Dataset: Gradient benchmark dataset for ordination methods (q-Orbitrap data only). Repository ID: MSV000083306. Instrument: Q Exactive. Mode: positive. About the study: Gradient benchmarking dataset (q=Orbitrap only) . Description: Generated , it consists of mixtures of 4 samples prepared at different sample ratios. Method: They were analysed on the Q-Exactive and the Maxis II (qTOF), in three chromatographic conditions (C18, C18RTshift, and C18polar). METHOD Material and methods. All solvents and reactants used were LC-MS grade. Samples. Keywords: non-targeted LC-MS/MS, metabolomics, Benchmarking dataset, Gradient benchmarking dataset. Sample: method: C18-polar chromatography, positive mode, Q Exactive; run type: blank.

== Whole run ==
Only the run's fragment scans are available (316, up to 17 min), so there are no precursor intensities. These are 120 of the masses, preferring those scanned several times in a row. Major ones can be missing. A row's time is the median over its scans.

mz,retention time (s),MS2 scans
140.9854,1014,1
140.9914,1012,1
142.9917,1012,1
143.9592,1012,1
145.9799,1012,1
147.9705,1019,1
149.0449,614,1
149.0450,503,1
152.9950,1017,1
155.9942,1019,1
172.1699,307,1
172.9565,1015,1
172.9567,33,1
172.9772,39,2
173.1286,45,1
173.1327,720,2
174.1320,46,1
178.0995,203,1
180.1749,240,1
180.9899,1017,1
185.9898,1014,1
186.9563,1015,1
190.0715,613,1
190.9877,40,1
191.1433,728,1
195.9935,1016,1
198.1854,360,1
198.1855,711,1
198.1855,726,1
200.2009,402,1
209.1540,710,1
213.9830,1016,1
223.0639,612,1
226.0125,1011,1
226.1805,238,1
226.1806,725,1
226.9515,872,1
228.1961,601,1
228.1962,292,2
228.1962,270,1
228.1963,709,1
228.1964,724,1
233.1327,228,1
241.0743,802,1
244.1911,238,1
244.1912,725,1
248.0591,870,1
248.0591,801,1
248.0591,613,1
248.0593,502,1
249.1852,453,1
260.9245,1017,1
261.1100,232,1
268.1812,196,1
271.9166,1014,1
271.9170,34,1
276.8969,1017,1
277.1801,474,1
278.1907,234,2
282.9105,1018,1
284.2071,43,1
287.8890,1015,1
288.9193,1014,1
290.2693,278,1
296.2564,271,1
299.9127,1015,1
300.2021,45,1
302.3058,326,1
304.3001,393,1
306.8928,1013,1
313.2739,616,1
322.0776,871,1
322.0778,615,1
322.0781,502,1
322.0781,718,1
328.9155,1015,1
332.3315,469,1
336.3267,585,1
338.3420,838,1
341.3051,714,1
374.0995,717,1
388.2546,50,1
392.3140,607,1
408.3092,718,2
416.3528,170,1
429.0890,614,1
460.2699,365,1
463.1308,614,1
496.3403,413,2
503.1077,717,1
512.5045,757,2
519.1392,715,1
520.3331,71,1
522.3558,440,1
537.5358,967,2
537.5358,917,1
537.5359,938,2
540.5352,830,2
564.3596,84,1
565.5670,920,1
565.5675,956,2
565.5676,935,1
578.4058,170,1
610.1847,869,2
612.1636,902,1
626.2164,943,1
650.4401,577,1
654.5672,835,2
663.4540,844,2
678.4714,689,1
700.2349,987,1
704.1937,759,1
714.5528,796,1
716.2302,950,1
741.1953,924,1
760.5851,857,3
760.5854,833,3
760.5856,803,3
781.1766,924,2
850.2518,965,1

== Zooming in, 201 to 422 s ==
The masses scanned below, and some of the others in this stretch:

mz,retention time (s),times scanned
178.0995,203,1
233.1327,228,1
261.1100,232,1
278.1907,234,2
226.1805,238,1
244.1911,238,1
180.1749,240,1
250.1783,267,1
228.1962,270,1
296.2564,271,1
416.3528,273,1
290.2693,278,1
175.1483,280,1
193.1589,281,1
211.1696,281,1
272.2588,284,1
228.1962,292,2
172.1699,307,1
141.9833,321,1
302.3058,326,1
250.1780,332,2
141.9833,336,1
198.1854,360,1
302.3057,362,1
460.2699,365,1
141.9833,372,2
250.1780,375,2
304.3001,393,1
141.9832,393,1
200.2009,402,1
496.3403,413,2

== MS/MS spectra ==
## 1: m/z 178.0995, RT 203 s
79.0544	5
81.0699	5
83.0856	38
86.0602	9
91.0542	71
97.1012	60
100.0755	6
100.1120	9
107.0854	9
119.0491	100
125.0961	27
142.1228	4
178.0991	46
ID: [M+H]+ of C8H16ClNO; a weak lead is 8-chlorooctanamide, NC(=O)CCCCCCCCl or something close to it.
Peak formulas, by exact mass: 178.0991 precursor; 142.1228 C8H16NO+ (loss of HCl); 100.1120 C6H14N+ (loss of C2H3ClO); 100.0755 C5H10NO+ (loss of C3H7Cl); 97.1012 C7H13+ (loss of CH4ClNO); 86.0602 C4H8NO+ (loss of C4H9Cl); 83.0856 C6H11+ (loss of C2H6ClNO); 81.0699 C6H9+; 79.0544 C6H7+
Candidates for C8H16ClNO [M+H]+, with the chance of each: 32% 8-chlorooctanamide, NC(=O)CCCCCCCCl; 68% not listed

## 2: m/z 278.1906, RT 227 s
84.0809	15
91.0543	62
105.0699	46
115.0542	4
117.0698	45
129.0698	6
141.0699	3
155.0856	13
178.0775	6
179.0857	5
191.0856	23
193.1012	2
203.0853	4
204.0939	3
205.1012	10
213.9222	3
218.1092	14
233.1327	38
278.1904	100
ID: Level 2: Amitriptyline | C20H23N | [M+H]+ | CN(C)CCC=C1c2ccccc2CCc2ccccc21. Belongs to Benzenoids / Dibenzocycloheptenes.
Peak formulas, by exact mass: 278.1904 precursor; 233.1327 C18H17+ (loss of C2H7N); 218.1092 C17H14+•; 205.1012 C16H13+ from *C=C1c2ccccc2CCc2ccccc21; 193.1012 C15H13+ (loss of C5H11N); 191.0856 C15H11+ (loss of C5H13N); 179.0857 C14H11+ (loss of C6H13N); 178.0775 C14H10+•; 155.0856 C12H11+ (loss of C8H13N); 141.0699 C11H9+ (loss of C9H15N); 129.0698 C10H9+ (loss of C10H15N); 117.0698 C9H9+ (loss of C11H15N); 115.0542 C9H7+ (loss of C11H17N); 105.0699 C8H9+ (loss of C12H15N); 91.0543 C7H7+ benzyl/tropylium; 84.0809 C5H10N+ (loss of C15H14)

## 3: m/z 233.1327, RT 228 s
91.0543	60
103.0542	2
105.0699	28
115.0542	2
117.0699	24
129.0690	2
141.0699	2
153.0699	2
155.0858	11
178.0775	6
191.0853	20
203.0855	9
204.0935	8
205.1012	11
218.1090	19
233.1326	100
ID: Ion formula C18H17+; adduct and structure open.
Peak formulas, by exact mass: 233.1326 precursor; 218.1090 C17H14+•; 205.1012 C16H13+ (loss of C2H4); 204.0935 C16H12+•; 203.0855 C16H11+ (loss of C2H6); 191.0853 C15H11+ (loss of C3H6); 155.0858 C12H11+ (loss of C6H6); 141.0699 C11H9+ (loss of C7H8); 117.0699 C9H9+ (loss of C9H8); 105.0699 C8H9+ (loss of C10H8); 103.0542 C8H7+ (loss of C10H10); 91.0543 C7H7+ (loss of C11H10)

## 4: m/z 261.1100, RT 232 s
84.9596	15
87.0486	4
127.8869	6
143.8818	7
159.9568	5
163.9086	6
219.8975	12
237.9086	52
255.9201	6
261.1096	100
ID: Likely inorganic or metal-containing ion. A better scan would help confirm this.

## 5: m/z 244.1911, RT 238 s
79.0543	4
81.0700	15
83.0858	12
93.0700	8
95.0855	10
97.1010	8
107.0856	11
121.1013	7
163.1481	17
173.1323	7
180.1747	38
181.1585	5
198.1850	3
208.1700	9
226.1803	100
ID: Ion C13H26NO3+, likely [M+H]+ of C13H25NO3; structure open. Likely class: Fatty Acyls.
Peak formulas, by exact mass: 226.1803 C13H24NO2+ (loss of H2O); 208.1700 C13H22NO+ (loss of 2 H2O); 181.1585 C12H21O+ (loss of CH5NO2); 180.1747 C12H22N+ (loss of CH2O2 + H2O); 173.1323 C13H17+; 163.1481 C12H19+; 121.1013 C9H13+; 107.0856 C8H11+; 97.1010 C7H13+ (loss of C6H13NO3); 95.0855 C7H11+ (loss of C6H15NO3); 93.0700 C7H9+; 83.0858 C6H11+ (loss of C7H15NO3); 81.0700 C6H9+ (loss of C7H17NO3); 79.0543 C6H7+
Candidates for C13H25NO3 [M+H]+, with the chance of each: 21% 13-amino-13-oxotridecanoic acid, NC(=O)CCCCCCCCCCCC(=O)O (in silico); 79% not listed

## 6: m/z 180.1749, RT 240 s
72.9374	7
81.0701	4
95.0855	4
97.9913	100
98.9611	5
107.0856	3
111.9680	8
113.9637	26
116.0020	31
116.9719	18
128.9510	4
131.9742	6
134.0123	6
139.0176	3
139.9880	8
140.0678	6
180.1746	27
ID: Ion formula C12H22N+; adduct and structure open. May be an in-source fragment. Much of the strong signal is not assigned to this ion.

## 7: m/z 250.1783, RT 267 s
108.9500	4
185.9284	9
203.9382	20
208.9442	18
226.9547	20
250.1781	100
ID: Ion formula C13H25NNaO2+; adduct and structure open. Another ion of the same compound would help confirm this.

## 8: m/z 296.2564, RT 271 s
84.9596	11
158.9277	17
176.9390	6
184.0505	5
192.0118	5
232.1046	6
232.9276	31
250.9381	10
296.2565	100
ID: Likely inorganic or metal-containing ion. A better scan would help confirm this.

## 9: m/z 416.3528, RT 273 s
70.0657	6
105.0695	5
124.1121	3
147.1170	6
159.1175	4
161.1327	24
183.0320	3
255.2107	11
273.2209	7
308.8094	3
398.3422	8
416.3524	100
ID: Tentative: Tomatidine (C27H45NO2, [M+H]+), CC1CCC2(NC1)OC1CC3C4CCC5CC(O)CCC5(C)C4CCC3(C)C1C2C, or a close isomer. Belongs to Lipids and lipid-like molecules > Steroids and steroid derivatives.
Peak formulas, by exact mass: 416.3524 precursor; 398.3422 C27H44NO+ (loss of H2O); 273.2209 C19H29O+ (loss of C8H17NO); 255.2107 C19H27+ (loss of C8H19NO2); 161.1327 C12H17+; 159.1175 C12H15+; 147.1170 C11H15+; 124.1121 C8H14N+; 70.0657 C4H8N+

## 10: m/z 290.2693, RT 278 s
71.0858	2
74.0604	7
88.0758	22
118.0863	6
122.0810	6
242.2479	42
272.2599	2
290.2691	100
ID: Best ion formula, uncertain: C16H36NO3+.
Peak formulas, by exact mass: 290.2691 precursor; 242.2479 C15H32NO+ (loss of CH4O2); 122.0810 C4H12NO3+ (loss of C12H24); 118.0863 C5H12NO2+ (loss of C11H24O); 88.0758 C4H10NO+; 74.0604 C3H8NO+; 71.0858 C5H11+
Candidates for C16H36NO3 [M]+, with the chance of each: 29% dodecyl-hydroxy-bis(2-hydroxyethyl)azanium, CCCCCCCCCCCC[N+](O)(CCO)CCO; 71% not listed

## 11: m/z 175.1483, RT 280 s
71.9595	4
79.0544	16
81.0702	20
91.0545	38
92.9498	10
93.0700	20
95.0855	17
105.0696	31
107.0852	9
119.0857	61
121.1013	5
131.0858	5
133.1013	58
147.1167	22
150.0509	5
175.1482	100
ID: Ion formula C13H19+; adduct and structure open. May be an in-source fragment.
Peak formulas, by exact mass: 175.1482 precursor; 147.1167 C11H15+ (loss of C2H4); 133.1013 C10H13+ (loss of C3H6); 131.0858 C10H11+ (loss of C3H8); 121.1013 C9H13+ (loss of C4H6); 119.0857 C9H11+ (loss of C4H8); 107.0852 C8H11+ (loss of C5H8); 105.0696 C8H9+ (loss of C5H10); 95.0855 C7H11+ (loss of C6H8); 93.0700 C7H9+ (loss of C6H10); 91.0545 C7H7+ (loss of C6H12); 81.0702 C6H9+ (loss of C7H10); 79.0544 C6H7+ (loss of C7H12)

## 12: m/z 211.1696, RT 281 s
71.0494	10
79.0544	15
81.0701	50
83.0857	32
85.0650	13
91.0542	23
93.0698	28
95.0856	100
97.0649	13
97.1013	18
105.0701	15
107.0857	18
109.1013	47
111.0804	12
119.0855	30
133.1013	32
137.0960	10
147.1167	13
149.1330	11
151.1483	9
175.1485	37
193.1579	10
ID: Probably FA 13:1;O, C13H24O3, as [M+H-H2O]+.
Peak formulas, by exact mass: 193.1579 C13H21O+ (loss of H2O); 175.1485 C13H19+ (loss of 2 H2O); 151.1483 C11H19+ (loss of C2H4O2); 149.1330 C11H17+ (loss of C2H6O2); 147.1167 C11H15+; 137.0960 C9H13O+ (loss of C4H10O); 133.1013 C10H13+; 111.0804 C7H11O+ (loss of C6H12O); 109.1013 C8H13+ (loss of C5H10O2); 107.0857 C8H11+ (loss of C5H12O2); 105.0701 C8H9+; 97.1013 C7H13+ (loss of C6H10O2); 97.0649 C6H9O+ (loss of C7H14O); 95.0856 C7H11+ (loss of C6H12O2); 93.0698 C7H9+ (loss of C6H14O2); 91.0542 C7H7+; 85.0650 C5H9O+ (loss of C8H14O); 83.0857 C6H11+ (loss of C7H12O2); 81.0701 C6H9+ (loss of C7H14O2); 79.0544 C6H7+ (loss of C7H16O2); 71.0494 C4H7O+ (loss of C9H16O)

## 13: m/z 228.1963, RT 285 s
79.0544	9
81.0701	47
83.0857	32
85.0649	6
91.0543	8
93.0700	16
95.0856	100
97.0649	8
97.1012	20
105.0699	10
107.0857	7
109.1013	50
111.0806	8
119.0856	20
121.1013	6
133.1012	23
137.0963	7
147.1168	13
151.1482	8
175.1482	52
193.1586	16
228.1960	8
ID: Ion formula C13H26NO2+; adduct and structure open. Likely class: Fatty Acyls.
Peak formulas, by exact mass: 228.1960 precursor; 193.1586 C13H21O+ (loss of H2O + NH3); 175.1482 C13H19+ (loss of 2 H2O + NH3); 151.1482 C11H19+ (loss of C2H7NO2); 147.1168 C11H15+; 133.1012 C10H13+; 121.1013 C9H13+; 119.0856 C9H11+; 111.0806 C7H11O+ (loss of C6H15NO); 109.1013 C8H13+ (loss of C5H13NO2); 107.0857 C8H11+; 105.0699 C8H9+; 97.1012 C7H13+ (loss of C6H13NO2); 97.0649 C6H9O+ (loss of C7H17NO); 95.0856 C7H11+ (loss of C6H15NO2); 93.0700 C7H9+; 91.0543 C7H7+; 85.0649 C5H9O+ (loss of C8H17NO); 83.0857 C6H11+ (loss of C7H15NO2); 81.0701 C6H9+ (loss of C7H17NO2); 79.0544 C6H7+

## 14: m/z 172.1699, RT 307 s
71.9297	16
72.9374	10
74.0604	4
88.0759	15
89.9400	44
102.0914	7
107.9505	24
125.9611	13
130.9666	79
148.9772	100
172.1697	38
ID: Ion C10H22NO+, likely [M+H]+ of C10H21NO; structure open. Much of the strong signal is not assigned to this ion.

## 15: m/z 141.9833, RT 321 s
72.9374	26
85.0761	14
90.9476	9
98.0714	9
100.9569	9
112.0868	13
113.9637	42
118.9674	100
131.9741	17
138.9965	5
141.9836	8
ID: Likely inorganic or metal-containing ion.

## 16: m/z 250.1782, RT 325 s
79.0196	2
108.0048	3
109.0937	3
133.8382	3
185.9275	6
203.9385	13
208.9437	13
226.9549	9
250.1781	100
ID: Likely inorganic or metal-containing ion.

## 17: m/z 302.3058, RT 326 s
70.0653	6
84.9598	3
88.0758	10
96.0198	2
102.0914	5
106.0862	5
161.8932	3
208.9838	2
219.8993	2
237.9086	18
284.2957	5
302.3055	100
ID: Ion C18H40NO2+, likely [M+H]+ of C18H39NO2; structure open.
Peak formulas, by exact mass: 302.3055 precursor; 284.2957 C18H38NO+ (loss of H2O); 106.0862 C4H12NO2+ (loss of C14H28); 102.0914 C5H12NO+; 88.0758 C4H10NO+; 70.0653 C4H8N+
Candidates, with the chance of each: 22% 2,2'-(Tetradecylimino)diethanol, CCCCCCCCCCCCCCN(CCO)CCO as [M+H]+; 11% stearic acid, CCCCCCCCCCCCCCCCCC(=O)O as [M+NH4]+; 67% not listed

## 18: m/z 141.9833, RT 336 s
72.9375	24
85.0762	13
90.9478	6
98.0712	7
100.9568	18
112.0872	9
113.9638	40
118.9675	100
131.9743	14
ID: Likely inorganic or metal-containing ion.

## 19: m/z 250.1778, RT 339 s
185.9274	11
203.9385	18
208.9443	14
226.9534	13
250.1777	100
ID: Likely inorganic or metal-containing ion.

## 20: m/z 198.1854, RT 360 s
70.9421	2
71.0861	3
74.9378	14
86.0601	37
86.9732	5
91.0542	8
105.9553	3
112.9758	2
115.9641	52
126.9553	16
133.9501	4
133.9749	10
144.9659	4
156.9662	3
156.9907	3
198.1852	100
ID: Best ion formula, uncertain: C12H24NO+. The call may need more than this one scan.

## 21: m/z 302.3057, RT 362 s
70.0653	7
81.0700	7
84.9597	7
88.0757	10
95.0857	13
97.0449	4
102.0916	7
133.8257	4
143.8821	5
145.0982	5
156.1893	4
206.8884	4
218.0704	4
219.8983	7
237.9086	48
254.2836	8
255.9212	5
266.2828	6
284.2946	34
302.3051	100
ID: Ion C18H40NO2+, likely [M+H]+ of C18H39NO2; structure open.
Peak formulas, by exact mass: 302.3051 precursor; 284.2946 C18H38NO+ (loss of H2O); 254.2836 C17H36N+ (loss of CH4O2); 102.0916 C5H12NO+; 95.0857 C7H11+; 88.0757 C4H10NO+; 81.0700 C6H9+; 70.0653 C4H8N+

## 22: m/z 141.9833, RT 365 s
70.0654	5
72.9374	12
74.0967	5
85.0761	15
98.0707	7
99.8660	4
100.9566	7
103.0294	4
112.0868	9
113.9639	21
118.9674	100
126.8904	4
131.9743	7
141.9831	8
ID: Likely inorganic or metal-containing ion.

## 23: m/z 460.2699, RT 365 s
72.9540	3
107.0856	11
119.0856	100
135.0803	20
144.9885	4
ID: Candidate ion formulas, none certain: C26H38NO6+, score 0.80. If C26H38NO6+: assigned ions: 135.0803 C9H11O+, 119.0856 C9H11+, 107.0856 C8H11+. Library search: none.

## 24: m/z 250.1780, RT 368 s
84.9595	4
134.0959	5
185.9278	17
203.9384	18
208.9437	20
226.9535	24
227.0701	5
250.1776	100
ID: Likely inorganic or metal-containing ion.

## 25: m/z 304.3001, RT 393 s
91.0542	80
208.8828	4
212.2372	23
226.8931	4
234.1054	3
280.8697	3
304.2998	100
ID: [M]+ of C21H38N: Benzododecinium, CCCCCCCCCCCC[N+](C)(C)Cc1ccccc1, or an isomer much like it. Likely class: Benzene and substituted derivatives.
Peak formulas, by exact mass: 304.2998 precursor; 212.2372 C14H30N+ (loss of C7H8); 91.0542 C7H7+

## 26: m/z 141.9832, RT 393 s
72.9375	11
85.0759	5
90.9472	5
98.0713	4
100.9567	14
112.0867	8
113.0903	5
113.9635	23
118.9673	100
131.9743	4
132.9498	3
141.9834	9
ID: Likely inorganic or metal-containing ion.

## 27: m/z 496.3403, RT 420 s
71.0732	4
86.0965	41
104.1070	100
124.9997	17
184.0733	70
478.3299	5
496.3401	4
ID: LPC 16:0, C24H50NO7P, [M+H]+; lysophosphatidylcholine by its class-specific fragments.
Peak formulas, by exact mass: 496.3401 precursor; 478.3299 C24H49NO6P+ (loss of H2O); 184.0733 C5H15NO4P+; 124.9997 C2H6O4P+; 104.1070 C5H14NO+; 86.0965 C5H12N+

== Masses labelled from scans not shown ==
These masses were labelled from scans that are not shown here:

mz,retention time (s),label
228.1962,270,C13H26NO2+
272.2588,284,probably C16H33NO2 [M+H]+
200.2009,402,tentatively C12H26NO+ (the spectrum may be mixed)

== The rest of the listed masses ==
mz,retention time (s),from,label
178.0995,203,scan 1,"tentatively 8-chlorooctanamide or an isomer, C8H16ClNO [M+H]+"
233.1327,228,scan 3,C18H17+
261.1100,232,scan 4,probably an inorganic or metal-containing ion
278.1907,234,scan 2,"putatively Amitriptyline, C20H23N [M+H]+"
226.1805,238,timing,probably [M+H-H2O]+ of the molecule that gives 244.1911 (C13H25NO3)
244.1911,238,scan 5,probably C13H25NO3 [M+H]+
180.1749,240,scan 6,probably C12H22N+ (the spectrum may be mixed)
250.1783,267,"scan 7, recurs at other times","probably C13H25NNaO2+ (perhaps background, or a peak's tail)"
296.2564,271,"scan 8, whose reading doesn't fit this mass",unknown
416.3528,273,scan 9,"tentatively Tomatidine or an isomer, C27H45NO2 [M+H]+"
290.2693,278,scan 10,tentatively C16H36NO3+
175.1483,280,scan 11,C13H19+
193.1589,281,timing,probably [M+H-2H2O]+ of the molecule that gives 211.1696 (likely FA 13:1;O)
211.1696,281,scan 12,"likely FA 13:1;O, C13H24O3 [M+H-H2O]+"
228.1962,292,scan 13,C13H26NO2+
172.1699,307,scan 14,probably C10H21NO [M+H]+ (the spectrum may be mixed)
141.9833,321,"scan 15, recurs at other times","probably an inorganic or metal-containing ion (perhaps background, or a peak's tail)"
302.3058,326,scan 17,probably C18H39NO2 [M+H]+
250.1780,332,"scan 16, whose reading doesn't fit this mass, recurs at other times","unknown (perhaps background, or a peak's tail)"
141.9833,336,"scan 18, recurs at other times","probably an inorganic or metal-containing ion (perhaps background, or a peak's tail)"
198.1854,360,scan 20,tentatively C12H24NO+
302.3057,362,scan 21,probably C18H39NO2 [M+H]+
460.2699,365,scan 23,unknown
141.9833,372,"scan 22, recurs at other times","probably an inorganic or metal-containing ion (perhaps background, or a peak's tail)"
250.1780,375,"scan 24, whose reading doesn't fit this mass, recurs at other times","unknown (perhaps background, or a peak's tail)"
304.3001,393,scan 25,"Benzododecinium or an isomer, C21H38N [M]+, usually a lab contaminant"
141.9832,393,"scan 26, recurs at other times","probably an inorganic or metal-containing ion (perhaps background, or a peak's tail)"
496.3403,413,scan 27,"LPC 16:0, C24H50NO7P [M+H]+"

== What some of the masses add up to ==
- At 238 s, 2 masses probably come from one molecule, C13H25NO3: 244.1911 [M+H]+ and 226.1805 [M+H-H2O]+.
- At 281 s, 2 masses probably come from one molecule, likely FA 13:1;O (C13H24O3): 211.1696 [M+H-H2O]+ and 193.1589 [M+H-2H2O]+.